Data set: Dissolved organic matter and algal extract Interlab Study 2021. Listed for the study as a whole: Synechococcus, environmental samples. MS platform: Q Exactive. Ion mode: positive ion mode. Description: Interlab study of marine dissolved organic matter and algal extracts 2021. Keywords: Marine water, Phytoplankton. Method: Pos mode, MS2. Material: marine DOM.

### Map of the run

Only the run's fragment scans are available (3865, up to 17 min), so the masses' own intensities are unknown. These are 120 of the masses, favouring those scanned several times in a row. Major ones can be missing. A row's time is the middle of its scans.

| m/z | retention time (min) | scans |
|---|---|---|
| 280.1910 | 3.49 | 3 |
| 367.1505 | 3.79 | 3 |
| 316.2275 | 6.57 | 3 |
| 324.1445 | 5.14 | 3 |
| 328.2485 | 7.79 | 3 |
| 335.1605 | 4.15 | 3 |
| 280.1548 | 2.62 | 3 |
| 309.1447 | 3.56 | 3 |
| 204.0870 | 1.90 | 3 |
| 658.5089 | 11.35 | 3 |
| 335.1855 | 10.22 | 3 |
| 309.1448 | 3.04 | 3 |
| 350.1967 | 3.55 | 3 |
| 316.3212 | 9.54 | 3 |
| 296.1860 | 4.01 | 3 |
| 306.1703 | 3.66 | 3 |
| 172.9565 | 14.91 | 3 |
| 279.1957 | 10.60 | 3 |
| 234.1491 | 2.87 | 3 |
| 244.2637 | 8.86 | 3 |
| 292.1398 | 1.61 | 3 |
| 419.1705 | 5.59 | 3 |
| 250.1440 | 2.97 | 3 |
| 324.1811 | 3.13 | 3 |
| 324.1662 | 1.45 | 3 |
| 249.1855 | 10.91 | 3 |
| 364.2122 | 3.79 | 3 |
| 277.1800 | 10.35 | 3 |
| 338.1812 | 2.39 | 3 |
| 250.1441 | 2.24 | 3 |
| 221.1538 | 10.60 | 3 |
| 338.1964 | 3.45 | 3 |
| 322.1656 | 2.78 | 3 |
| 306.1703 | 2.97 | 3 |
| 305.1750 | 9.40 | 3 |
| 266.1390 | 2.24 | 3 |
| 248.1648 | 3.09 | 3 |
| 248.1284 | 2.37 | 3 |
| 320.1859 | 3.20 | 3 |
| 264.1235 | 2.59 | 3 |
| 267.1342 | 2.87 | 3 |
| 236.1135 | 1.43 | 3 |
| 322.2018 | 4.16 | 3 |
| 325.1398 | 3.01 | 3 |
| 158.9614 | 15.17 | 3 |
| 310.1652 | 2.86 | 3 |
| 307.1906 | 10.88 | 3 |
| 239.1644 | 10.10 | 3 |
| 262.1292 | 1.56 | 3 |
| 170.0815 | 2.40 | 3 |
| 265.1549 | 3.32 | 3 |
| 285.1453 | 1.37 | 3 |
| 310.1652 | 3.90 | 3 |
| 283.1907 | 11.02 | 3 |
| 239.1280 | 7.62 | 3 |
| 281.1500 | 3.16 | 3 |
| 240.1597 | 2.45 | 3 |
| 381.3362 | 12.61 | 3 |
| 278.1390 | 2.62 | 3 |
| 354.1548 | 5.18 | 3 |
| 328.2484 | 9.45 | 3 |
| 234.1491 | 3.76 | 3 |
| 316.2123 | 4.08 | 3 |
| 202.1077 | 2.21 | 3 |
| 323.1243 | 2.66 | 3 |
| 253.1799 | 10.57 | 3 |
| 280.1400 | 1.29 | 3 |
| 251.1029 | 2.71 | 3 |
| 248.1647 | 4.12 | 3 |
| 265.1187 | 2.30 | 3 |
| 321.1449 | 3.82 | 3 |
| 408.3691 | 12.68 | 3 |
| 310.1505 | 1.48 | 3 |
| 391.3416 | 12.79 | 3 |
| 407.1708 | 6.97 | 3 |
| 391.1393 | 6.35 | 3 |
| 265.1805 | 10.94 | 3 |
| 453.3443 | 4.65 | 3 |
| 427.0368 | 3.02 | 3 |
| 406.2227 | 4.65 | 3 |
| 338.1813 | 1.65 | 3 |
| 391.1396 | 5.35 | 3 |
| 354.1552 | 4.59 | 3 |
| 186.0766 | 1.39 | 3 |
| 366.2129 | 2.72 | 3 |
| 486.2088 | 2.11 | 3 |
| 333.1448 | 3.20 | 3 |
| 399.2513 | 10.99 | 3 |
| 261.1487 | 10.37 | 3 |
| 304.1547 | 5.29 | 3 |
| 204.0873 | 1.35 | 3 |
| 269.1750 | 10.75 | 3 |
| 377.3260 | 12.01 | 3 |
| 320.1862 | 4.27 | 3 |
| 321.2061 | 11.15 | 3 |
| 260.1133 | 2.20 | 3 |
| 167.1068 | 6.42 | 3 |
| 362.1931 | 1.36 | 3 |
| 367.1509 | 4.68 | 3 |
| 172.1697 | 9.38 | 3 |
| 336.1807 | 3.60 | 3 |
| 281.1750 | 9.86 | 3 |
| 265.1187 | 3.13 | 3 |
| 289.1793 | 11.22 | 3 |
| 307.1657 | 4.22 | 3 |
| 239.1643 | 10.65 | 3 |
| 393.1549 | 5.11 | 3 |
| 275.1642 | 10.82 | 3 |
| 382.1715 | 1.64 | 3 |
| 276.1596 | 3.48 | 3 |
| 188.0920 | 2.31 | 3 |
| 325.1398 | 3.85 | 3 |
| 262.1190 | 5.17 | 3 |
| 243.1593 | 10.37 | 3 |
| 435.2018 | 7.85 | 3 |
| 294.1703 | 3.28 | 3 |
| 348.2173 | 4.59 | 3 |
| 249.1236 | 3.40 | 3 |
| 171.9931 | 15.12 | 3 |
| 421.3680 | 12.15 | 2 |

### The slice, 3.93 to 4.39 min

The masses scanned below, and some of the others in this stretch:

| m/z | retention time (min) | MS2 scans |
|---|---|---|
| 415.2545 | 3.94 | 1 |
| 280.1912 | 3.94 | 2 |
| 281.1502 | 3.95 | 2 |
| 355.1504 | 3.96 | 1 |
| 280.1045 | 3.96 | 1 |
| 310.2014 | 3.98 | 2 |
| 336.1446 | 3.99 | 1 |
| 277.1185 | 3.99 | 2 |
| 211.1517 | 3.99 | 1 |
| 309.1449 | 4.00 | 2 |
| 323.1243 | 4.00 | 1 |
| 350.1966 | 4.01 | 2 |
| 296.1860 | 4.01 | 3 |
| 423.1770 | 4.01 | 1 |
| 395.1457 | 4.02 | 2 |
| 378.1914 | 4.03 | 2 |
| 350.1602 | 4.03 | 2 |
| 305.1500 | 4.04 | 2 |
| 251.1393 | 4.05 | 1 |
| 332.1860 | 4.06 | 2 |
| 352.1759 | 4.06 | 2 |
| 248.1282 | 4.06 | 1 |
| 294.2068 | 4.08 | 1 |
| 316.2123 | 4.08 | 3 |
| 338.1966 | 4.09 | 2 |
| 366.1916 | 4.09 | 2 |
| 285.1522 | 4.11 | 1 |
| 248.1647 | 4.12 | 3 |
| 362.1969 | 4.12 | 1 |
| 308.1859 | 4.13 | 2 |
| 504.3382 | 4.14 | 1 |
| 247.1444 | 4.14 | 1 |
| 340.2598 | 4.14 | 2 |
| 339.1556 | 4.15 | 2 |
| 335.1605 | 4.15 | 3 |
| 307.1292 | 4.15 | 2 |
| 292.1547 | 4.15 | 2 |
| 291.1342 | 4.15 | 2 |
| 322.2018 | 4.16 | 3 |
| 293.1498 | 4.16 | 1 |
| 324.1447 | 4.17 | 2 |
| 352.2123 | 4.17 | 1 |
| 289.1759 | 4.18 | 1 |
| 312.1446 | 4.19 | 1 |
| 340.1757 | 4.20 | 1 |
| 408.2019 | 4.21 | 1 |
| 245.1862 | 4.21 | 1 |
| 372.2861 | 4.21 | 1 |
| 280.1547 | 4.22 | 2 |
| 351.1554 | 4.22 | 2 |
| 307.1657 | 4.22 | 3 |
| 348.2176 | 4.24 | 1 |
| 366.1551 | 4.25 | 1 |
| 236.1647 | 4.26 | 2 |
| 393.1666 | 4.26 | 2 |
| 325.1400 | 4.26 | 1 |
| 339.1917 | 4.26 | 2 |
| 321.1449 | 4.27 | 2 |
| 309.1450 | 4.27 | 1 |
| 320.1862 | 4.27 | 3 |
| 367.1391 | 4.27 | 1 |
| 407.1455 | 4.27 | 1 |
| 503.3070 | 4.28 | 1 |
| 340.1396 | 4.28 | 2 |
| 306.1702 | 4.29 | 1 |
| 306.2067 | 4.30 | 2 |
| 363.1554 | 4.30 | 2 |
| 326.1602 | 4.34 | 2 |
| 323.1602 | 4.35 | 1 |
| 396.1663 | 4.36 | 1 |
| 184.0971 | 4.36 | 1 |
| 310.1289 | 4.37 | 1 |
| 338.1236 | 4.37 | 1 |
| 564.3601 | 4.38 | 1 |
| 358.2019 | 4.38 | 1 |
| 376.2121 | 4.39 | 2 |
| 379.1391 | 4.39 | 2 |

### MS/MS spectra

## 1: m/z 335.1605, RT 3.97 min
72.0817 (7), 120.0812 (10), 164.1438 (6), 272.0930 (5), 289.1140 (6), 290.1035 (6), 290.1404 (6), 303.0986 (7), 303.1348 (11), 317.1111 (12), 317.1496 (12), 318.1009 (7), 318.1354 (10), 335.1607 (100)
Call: Precursor loses NH3 to 318.1354, H2O to 317.1496, CH4O to 303.1348, C2H7N to 290.1035. Tentative composition C17H23N2O5+. This scan alone may not settle the call. (p = 0.88)

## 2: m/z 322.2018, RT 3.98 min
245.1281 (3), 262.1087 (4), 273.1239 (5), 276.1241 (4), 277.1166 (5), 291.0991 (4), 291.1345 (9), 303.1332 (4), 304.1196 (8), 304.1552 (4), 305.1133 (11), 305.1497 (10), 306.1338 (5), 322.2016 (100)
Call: Tentative composition C18H28NO4+. Another ion of the same compound would help confirm this.

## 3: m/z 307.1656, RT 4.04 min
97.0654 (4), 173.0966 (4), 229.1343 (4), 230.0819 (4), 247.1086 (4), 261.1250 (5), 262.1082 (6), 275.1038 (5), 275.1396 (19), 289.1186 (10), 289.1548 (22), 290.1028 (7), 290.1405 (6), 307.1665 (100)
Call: Peaks explained: 290.1405 C16H20NO4+, 289.1548 C16H21N2O3+, 275.1396 C15H19N2O3+, 262.1082 C14H16NO4+, 261.1250 C14H17N2O3+, 247.1086 C13H15N2O3+. Ion formula C16H23N2O4+; adduct and structure open. (p = 0.97)

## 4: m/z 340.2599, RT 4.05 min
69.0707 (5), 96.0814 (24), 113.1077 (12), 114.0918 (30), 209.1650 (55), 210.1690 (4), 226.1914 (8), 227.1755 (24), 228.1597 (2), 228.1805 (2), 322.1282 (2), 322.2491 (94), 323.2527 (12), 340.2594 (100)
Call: Precursor loses H2O to 322.2491. Peaks explained: 322.2491 C18H32N3O2+, 227.1755 C12H23N2O2+, 209.1650 C12H21N2O+, 114.0918 C6H12NO+. [M+H]+ of C18H33N3O3, probably O=C1CCCCCNC(=O)CCCCCNC(=O)CCCCCN1. (p = 0.75). Likely class: Lactams.
Ranked candidates for C18H33N3O3 [M+H]+:
  0.75 O=C1CCCCCNC(=O)CCCCCNC(=O)CCCCCN1
  0.25 something else

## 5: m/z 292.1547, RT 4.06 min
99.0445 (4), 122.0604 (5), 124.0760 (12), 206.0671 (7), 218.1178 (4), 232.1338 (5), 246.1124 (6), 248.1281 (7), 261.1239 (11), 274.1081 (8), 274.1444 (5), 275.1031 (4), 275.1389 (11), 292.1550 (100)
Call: Precursor loses H2O to 274.1444, C2H6O to 246.1124, C2H4O2 to 232.1338. Peaks explained: 248.1281 C14H18NO3+, 124.0760 C7H10NO+. Tentative composition C16H22NO4+. (p = 0.75)

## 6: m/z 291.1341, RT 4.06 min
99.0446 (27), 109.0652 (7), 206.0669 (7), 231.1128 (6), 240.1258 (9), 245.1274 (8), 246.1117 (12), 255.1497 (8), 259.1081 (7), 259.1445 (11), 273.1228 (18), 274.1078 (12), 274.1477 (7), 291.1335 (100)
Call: Assigned product ions: 274.1078 C15H16NO4+, 273.1228 C15H17N2O3+, 259.1081 C14H15N2O3+, 231.1128 C13H15N2O2+, 109.0652 C7H9O+, 99.0446 C5H7O2+. Ion formula C15H19N2O4+; adduct and structure open. (p = 0.99)

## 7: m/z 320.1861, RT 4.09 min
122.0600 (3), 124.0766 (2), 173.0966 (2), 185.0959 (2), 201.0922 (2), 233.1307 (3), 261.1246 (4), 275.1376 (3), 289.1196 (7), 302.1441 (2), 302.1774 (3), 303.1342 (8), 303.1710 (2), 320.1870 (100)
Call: Precursor loses H2O to 302.1774. Tentative composition C18H26NO4+. This scan alone may not settle the call. (p = 0.78)

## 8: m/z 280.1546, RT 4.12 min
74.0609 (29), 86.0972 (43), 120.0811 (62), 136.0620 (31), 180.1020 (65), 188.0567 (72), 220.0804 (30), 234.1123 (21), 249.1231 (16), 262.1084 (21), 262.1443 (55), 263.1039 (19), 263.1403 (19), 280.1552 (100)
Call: Precursor loses H2O to 262.1443, C2H6O to 234.1123. Peaks explained: 180.1020 C10H14NO2+, 120.0811 C8H10N+. Tentative composition C15H22NO4+. (p = 0.84)

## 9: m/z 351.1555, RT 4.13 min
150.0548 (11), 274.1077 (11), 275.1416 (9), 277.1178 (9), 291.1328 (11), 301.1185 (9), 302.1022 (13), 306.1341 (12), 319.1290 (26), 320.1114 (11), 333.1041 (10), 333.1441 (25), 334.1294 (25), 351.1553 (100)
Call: Assigned product ions: 334.1294 C17H20NO6+, 333.1441 C17H21N2O5+, 319.1290 C16H19N2O5+. Ion formula C17H23N2O6+; adduct and structure open. (p = 0.98)

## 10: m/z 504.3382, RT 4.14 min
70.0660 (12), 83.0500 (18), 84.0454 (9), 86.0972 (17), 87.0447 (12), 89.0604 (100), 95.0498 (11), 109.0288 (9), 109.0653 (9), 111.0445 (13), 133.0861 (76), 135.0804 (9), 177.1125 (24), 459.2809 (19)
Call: Precursor loses C2H7N to 459.2809. Low-mass fragments fit 89.0604 C4H9O2+, 87.0447 C4H7O2+, 86.0972 C5H12N+, 83.0500 C5H7O+, 70.0660 C4H8N+. Often a marker: 89.0604 (polyethylene glycol unit), 86.0972 (leucine or isoleucine immonium); isomers are possible. Tentative formulas, best first: C26H50NO6S+ 0.15. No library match.

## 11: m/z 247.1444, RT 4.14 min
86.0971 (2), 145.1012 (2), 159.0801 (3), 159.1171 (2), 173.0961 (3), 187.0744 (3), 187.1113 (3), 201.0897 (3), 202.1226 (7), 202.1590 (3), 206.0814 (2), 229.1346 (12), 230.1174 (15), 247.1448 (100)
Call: Peaks explained: 230.1174 C14H16NO2+, 229.1346 C14H17N2O+. Ion formula C14H19N2O2+; adduct and structure open. (p = 0.92)

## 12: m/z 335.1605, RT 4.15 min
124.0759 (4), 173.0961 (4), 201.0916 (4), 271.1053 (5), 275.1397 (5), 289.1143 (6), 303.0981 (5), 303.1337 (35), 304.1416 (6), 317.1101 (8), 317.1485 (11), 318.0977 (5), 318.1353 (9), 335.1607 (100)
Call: Fragments: 318.1353 C17H20NO5+, 303.1337 C16H19N2O4+, 275.1397 C15H19N2O3+, 201.0916 C13H13O2+, 173.0961 C12H13O+, 124.0759 C7H10NO+. Ion formula C17H23N2O5+; adduct and structure open. (p = 0.90)

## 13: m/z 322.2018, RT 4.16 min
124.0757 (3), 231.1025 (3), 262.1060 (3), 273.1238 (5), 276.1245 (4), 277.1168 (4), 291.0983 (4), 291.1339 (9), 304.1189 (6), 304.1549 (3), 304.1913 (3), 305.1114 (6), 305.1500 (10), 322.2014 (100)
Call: Precursor loses H2O to 304.1913. Tentative composition C18H28NO4+. This scan alone may not settle the call.

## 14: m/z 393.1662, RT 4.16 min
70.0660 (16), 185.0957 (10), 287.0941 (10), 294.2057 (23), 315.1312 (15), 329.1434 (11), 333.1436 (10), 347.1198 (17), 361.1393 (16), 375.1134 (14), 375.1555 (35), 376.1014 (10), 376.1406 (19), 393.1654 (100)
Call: Precursor loses NH3 to 376.1406, H2O to 375.1555. Assigned ions: 376.1406 C19H22NO7+, 375.1555 C19H23N2O6+, 361.1393 C18H21N2O6+, 287.0941 C16H15O5+, 185.0957 C13H13O+, 70.0660 C4H8N+. Tentative composition C19H25N2O7+. (p = 0.56)

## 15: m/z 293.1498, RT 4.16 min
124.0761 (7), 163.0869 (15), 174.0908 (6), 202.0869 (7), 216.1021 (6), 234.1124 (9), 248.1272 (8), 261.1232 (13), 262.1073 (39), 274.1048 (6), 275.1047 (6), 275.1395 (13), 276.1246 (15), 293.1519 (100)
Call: Fragments: 262.1073 C14H16NO4+, 163.0869 C9H11N2O+. Ion formula C15H21N2O4+; adduct and structure open. (p = 0.99)

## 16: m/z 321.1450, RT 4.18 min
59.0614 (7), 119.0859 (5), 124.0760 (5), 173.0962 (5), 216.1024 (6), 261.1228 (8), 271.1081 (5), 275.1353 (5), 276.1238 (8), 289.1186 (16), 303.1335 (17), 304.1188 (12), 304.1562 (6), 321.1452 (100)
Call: Precursor loses NH3 to 304.1188, CH4O to 289.1186, CH3NO to 276.1238. Ion formula C16H21N2O5+; adduct and structure open. This scan alone may not settle the call. (p = 0.91)

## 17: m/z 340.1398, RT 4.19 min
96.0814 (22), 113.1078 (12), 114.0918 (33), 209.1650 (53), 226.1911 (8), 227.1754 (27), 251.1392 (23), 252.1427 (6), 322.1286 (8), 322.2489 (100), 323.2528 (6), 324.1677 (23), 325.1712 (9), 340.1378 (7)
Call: Tentative composition C16H22NO7+. This scan alone may not settle the call.

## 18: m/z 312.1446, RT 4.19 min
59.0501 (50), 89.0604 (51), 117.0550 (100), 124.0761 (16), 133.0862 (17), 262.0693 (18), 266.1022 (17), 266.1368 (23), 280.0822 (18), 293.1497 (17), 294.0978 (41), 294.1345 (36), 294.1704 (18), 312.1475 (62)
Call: Assigned product ions: 117.0550 C5H9O3+, 89.0604 C4H9O2+. Ion formula C15H22NO6+; adduct and structure open. (p = 1.00)

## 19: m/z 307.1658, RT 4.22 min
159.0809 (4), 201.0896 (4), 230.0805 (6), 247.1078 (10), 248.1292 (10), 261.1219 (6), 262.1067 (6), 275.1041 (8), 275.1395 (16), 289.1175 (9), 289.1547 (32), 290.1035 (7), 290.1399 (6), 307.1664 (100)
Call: Fragment formulas: 289.1547 C16H21N2O3+, 275.1395 C15H19N2O3+. Ion formula C16H23N2O4+; adduct and structure open. (p = 0.97)

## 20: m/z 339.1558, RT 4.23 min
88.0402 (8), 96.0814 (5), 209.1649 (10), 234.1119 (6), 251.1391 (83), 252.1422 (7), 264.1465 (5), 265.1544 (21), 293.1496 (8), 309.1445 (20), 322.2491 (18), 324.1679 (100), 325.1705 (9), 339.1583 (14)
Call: Tentative composition C16H23N2O6+. This scan alone may not settle the call. (p = 0.66)

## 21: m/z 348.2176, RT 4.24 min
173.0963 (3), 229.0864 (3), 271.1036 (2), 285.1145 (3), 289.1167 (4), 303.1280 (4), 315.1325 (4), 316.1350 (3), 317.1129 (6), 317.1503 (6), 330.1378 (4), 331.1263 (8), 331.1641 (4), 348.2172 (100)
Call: Tentative composition C20H30NO4+.

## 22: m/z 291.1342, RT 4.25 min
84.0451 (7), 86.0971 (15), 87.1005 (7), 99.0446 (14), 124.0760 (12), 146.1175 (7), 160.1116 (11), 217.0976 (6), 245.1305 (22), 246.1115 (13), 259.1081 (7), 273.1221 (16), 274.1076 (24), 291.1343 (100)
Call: Ion formula C15H19N2O4+; adduct and structure open. (p = 0.99)

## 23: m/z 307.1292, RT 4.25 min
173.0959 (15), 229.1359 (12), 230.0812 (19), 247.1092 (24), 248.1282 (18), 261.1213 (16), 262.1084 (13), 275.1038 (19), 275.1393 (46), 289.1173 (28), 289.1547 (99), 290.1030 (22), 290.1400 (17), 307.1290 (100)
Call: Precursor loses NH3 to 290.1030, CH4O to 275.1038, CH3NO to 262.1084, C2H4O2 to 247.1092. Tentative composition C15H19N2O5+. This scan alone may not settle the call.

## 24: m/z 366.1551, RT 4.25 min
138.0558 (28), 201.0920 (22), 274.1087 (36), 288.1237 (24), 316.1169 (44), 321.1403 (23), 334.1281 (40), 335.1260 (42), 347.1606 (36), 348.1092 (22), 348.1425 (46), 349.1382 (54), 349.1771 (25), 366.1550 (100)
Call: Reads as metal adduct ion. (p = 0.66)

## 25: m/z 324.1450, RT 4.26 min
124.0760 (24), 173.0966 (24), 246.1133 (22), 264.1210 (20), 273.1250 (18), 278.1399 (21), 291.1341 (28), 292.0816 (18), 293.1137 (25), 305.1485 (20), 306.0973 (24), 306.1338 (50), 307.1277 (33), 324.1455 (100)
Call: Fragments: 306.1338 C16H20NO5+, 173.0966 C12H13O+, 124.0760 C7H10NO+. Ion formula C16H22NO6+; adduct and structure open. (p = 0.98)

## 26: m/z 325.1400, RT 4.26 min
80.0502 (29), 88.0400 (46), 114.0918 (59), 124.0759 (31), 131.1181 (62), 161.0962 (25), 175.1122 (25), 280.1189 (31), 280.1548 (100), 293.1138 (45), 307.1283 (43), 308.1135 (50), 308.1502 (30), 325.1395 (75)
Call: Precursor loses NH3 to 308.1135, CH4O to 293.1138, CH3NO to 280.1189. Assigned ions: 308.1135 C15H18NO6+, 307.1283 C15H19N2O5+, 293.1138 C14H17N2O5+, 131.1181 C6H15N2O+, 114.0918 C6H12NO+, 88.0400 C3H6NO2+. Tentative composition C15H21N2O6+. (p = 0.52)

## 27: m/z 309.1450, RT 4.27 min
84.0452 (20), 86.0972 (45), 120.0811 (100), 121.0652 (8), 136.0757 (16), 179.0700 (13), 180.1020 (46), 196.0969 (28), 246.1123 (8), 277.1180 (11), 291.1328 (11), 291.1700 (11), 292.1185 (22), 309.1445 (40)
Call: Assigned product ions: 196.0969 C10H14NO3+, 180.1020 C10H14NO2+, 120.0811 C8H10N+, 86.0972 C5H12N+. Ion formula C15H21N2O5+; adduct and structure open. (p = 1.00) Likely class: Carboxylic acids and derivatives.

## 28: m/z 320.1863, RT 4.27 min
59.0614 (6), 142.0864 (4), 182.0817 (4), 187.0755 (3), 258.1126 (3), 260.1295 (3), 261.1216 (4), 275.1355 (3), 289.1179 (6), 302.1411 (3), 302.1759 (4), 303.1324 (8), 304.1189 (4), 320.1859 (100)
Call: Precursor loses H2O to 302.1759. Tentative composition C18H26NO4+. This scan alone may not settle the call. (p = 0.80)

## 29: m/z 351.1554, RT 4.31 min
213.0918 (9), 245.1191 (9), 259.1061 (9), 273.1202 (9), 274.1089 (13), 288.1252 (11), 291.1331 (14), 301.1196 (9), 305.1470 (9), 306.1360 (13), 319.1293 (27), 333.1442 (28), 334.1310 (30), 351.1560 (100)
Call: Peaks explained: 334.1310 C17H20NO6+, 333.1442 C17H21N2O5+, 319.1293 C16H19N2O5+, 274.1089 C15H16NO4+. Ion formula C17H23N2O6+; adduct and structure open. (p = 0.97)

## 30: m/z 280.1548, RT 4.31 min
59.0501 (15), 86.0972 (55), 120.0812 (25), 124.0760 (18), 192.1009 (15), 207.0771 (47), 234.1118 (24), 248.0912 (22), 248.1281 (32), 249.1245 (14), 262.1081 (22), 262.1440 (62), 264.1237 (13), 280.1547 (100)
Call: Precursor loses H2O to 262.1440, CH4O to 248.1281. Fragments: 262.1440 C15H20NO3+, 86.0972 C5H12N+. Tentative composition C15H22NO4+. (p = 0.82)

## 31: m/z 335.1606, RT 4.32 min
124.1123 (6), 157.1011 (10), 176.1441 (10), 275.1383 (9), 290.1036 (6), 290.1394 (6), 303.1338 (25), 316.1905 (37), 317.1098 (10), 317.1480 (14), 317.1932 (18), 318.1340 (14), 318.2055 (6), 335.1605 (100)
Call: Precursor loses NH3 to 318.1340, CH3NO to 290.1394, C2H7N to 290.1036. Likely formula C17H22N2O5 ([M+H]+, ion C17H23N2O5+). This scan alone may not settle the call. (p = 0.75)

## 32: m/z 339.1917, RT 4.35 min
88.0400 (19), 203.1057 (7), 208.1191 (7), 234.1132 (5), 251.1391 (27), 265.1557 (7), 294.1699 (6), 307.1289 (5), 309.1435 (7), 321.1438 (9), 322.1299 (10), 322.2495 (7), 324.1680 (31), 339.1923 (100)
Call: Precursor loses CH3NO to 294.1699. Tentative formulas, best first: C17H27N2O5+ 0.74. If right, neutral C17H26N2O5, [M+H]+. If C17H27N2O5+: assigned ions: 265.1557 C14H21N2O3+, 251.1391 C13H19N2O3+, 208.1191 C8H18NO5+, 88.0400 C3H6NO2+. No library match.

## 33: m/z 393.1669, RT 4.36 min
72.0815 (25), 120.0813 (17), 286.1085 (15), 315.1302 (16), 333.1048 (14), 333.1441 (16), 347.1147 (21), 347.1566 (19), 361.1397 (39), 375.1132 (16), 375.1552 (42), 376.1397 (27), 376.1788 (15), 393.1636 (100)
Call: Tentative formulas, best first: C19H25N2O7+ 0.73. If right, neutral C19H24N2O7, [M+H]+. If C19H25N2O7+: fragment formulas: 376.1397 C19H22NO7+, 375.1552 C19H23N2O6+, 361.1397 C18H21N2O6+, 347.1147 C18H19O7+, 120.0813 C8H10N+, 72.0815 C4H10N+. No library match.

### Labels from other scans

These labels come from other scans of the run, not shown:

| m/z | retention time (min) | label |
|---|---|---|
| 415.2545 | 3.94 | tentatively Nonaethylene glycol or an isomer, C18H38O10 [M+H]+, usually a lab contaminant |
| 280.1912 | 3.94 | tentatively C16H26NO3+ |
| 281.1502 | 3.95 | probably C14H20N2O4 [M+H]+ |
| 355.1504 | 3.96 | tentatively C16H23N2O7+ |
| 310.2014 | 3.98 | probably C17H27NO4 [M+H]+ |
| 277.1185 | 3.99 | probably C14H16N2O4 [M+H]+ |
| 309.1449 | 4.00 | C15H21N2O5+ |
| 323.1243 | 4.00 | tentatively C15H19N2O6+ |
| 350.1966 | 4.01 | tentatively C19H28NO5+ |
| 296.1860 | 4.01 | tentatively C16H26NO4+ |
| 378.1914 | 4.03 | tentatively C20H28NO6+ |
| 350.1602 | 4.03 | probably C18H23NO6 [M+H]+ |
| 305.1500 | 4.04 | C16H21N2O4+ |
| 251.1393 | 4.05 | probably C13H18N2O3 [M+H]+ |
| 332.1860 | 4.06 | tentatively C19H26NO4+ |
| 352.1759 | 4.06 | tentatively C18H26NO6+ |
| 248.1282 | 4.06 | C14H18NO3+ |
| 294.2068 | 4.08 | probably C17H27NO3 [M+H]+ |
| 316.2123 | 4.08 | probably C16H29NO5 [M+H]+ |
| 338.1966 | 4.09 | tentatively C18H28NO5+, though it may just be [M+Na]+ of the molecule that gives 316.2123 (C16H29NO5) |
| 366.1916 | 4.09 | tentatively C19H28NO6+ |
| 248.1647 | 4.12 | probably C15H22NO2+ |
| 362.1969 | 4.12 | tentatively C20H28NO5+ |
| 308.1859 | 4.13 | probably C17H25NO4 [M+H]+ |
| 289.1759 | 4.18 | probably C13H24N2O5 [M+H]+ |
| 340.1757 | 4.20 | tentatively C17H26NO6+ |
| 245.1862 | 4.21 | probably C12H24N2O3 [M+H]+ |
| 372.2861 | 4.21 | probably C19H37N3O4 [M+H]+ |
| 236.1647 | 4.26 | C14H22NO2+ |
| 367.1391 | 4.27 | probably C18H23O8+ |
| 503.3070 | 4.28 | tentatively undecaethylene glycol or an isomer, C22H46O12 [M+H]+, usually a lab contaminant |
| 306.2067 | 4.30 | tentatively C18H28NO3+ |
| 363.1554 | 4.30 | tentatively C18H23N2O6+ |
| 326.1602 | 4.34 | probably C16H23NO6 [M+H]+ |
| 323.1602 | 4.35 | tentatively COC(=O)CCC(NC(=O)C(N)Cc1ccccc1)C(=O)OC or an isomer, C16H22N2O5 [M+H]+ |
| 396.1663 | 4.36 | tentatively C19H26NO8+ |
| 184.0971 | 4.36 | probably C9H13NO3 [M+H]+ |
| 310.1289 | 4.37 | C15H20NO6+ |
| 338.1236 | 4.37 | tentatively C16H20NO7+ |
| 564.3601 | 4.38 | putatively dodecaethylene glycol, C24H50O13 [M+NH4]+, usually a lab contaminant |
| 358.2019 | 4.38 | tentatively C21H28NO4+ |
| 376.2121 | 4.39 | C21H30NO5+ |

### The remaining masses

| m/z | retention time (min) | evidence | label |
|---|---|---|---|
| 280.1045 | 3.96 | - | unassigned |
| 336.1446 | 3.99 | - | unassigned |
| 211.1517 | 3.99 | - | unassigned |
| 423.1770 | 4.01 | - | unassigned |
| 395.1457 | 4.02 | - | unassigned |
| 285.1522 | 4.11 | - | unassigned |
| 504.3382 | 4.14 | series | likely an ethoxylated polymer, in a series with steps of C2H4O |
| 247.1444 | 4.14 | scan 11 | C14H19N2O2+ |
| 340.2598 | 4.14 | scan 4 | likely O=C1CCCCCNC(=O)CCCCCNC(=O)CCCCCN1, C18H33N3O3 [M+H]+, usually a lab contaminant |
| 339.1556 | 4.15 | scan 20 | tentatively C16H23N2O6+ |
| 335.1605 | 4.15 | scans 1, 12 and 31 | probably C17H22N2O5 [M+H]+ |
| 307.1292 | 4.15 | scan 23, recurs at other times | tentatively C15H19N2O5+ (perhaps background, or a peak's tail) |
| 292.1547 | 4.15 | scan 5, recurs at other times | tentatively C16H22NO4+ (perhaps background, or a peak's tail) |
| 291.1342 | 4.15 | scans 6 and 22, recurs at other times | C15H19N2O4+ (perhaps background, or a peak's tail) |
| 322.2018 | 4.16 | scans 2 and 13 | tentatively C18H28NO4+ |
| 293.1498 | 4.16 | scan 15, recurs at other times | C15H21N2O4+ (perhaps background, or a peak's tail) |
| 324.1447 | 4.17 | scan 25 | C16H22NO6+ |
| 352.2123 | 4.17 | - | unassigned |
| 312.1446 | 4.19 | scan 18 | C15H22NO6+ |
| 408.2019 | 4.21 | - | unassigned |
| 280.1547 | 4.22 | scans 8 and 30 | tentatively C15H22NO4+ |
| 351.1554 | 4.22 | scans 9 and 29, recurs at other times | C17H23N2O6+ (perhaps background, or a peak's tail) |
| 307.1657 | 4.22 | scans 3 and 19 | C16H23N2O4+ |
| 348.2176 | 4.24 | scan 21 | tentatively C20H30NO4+ |
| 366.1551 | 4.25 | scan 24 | probably a metal adduct ion |
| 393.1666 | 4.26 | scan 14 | tentatively C19H25N2O7+ |
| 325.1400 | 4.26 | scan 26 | tentatively C15H21N2O6+ |
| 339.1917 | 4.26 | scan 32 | unassigned |
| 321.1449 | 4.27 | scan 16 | probably C16H21N2O5+ |
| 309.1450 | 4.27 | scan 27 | C15H21N2O5+ |
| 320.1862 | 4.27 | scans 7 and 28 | tentatively C18H26NO4+ |
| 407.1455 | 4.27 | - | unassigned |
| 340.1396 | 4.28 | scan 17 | tentatively C16H22NO7+ |
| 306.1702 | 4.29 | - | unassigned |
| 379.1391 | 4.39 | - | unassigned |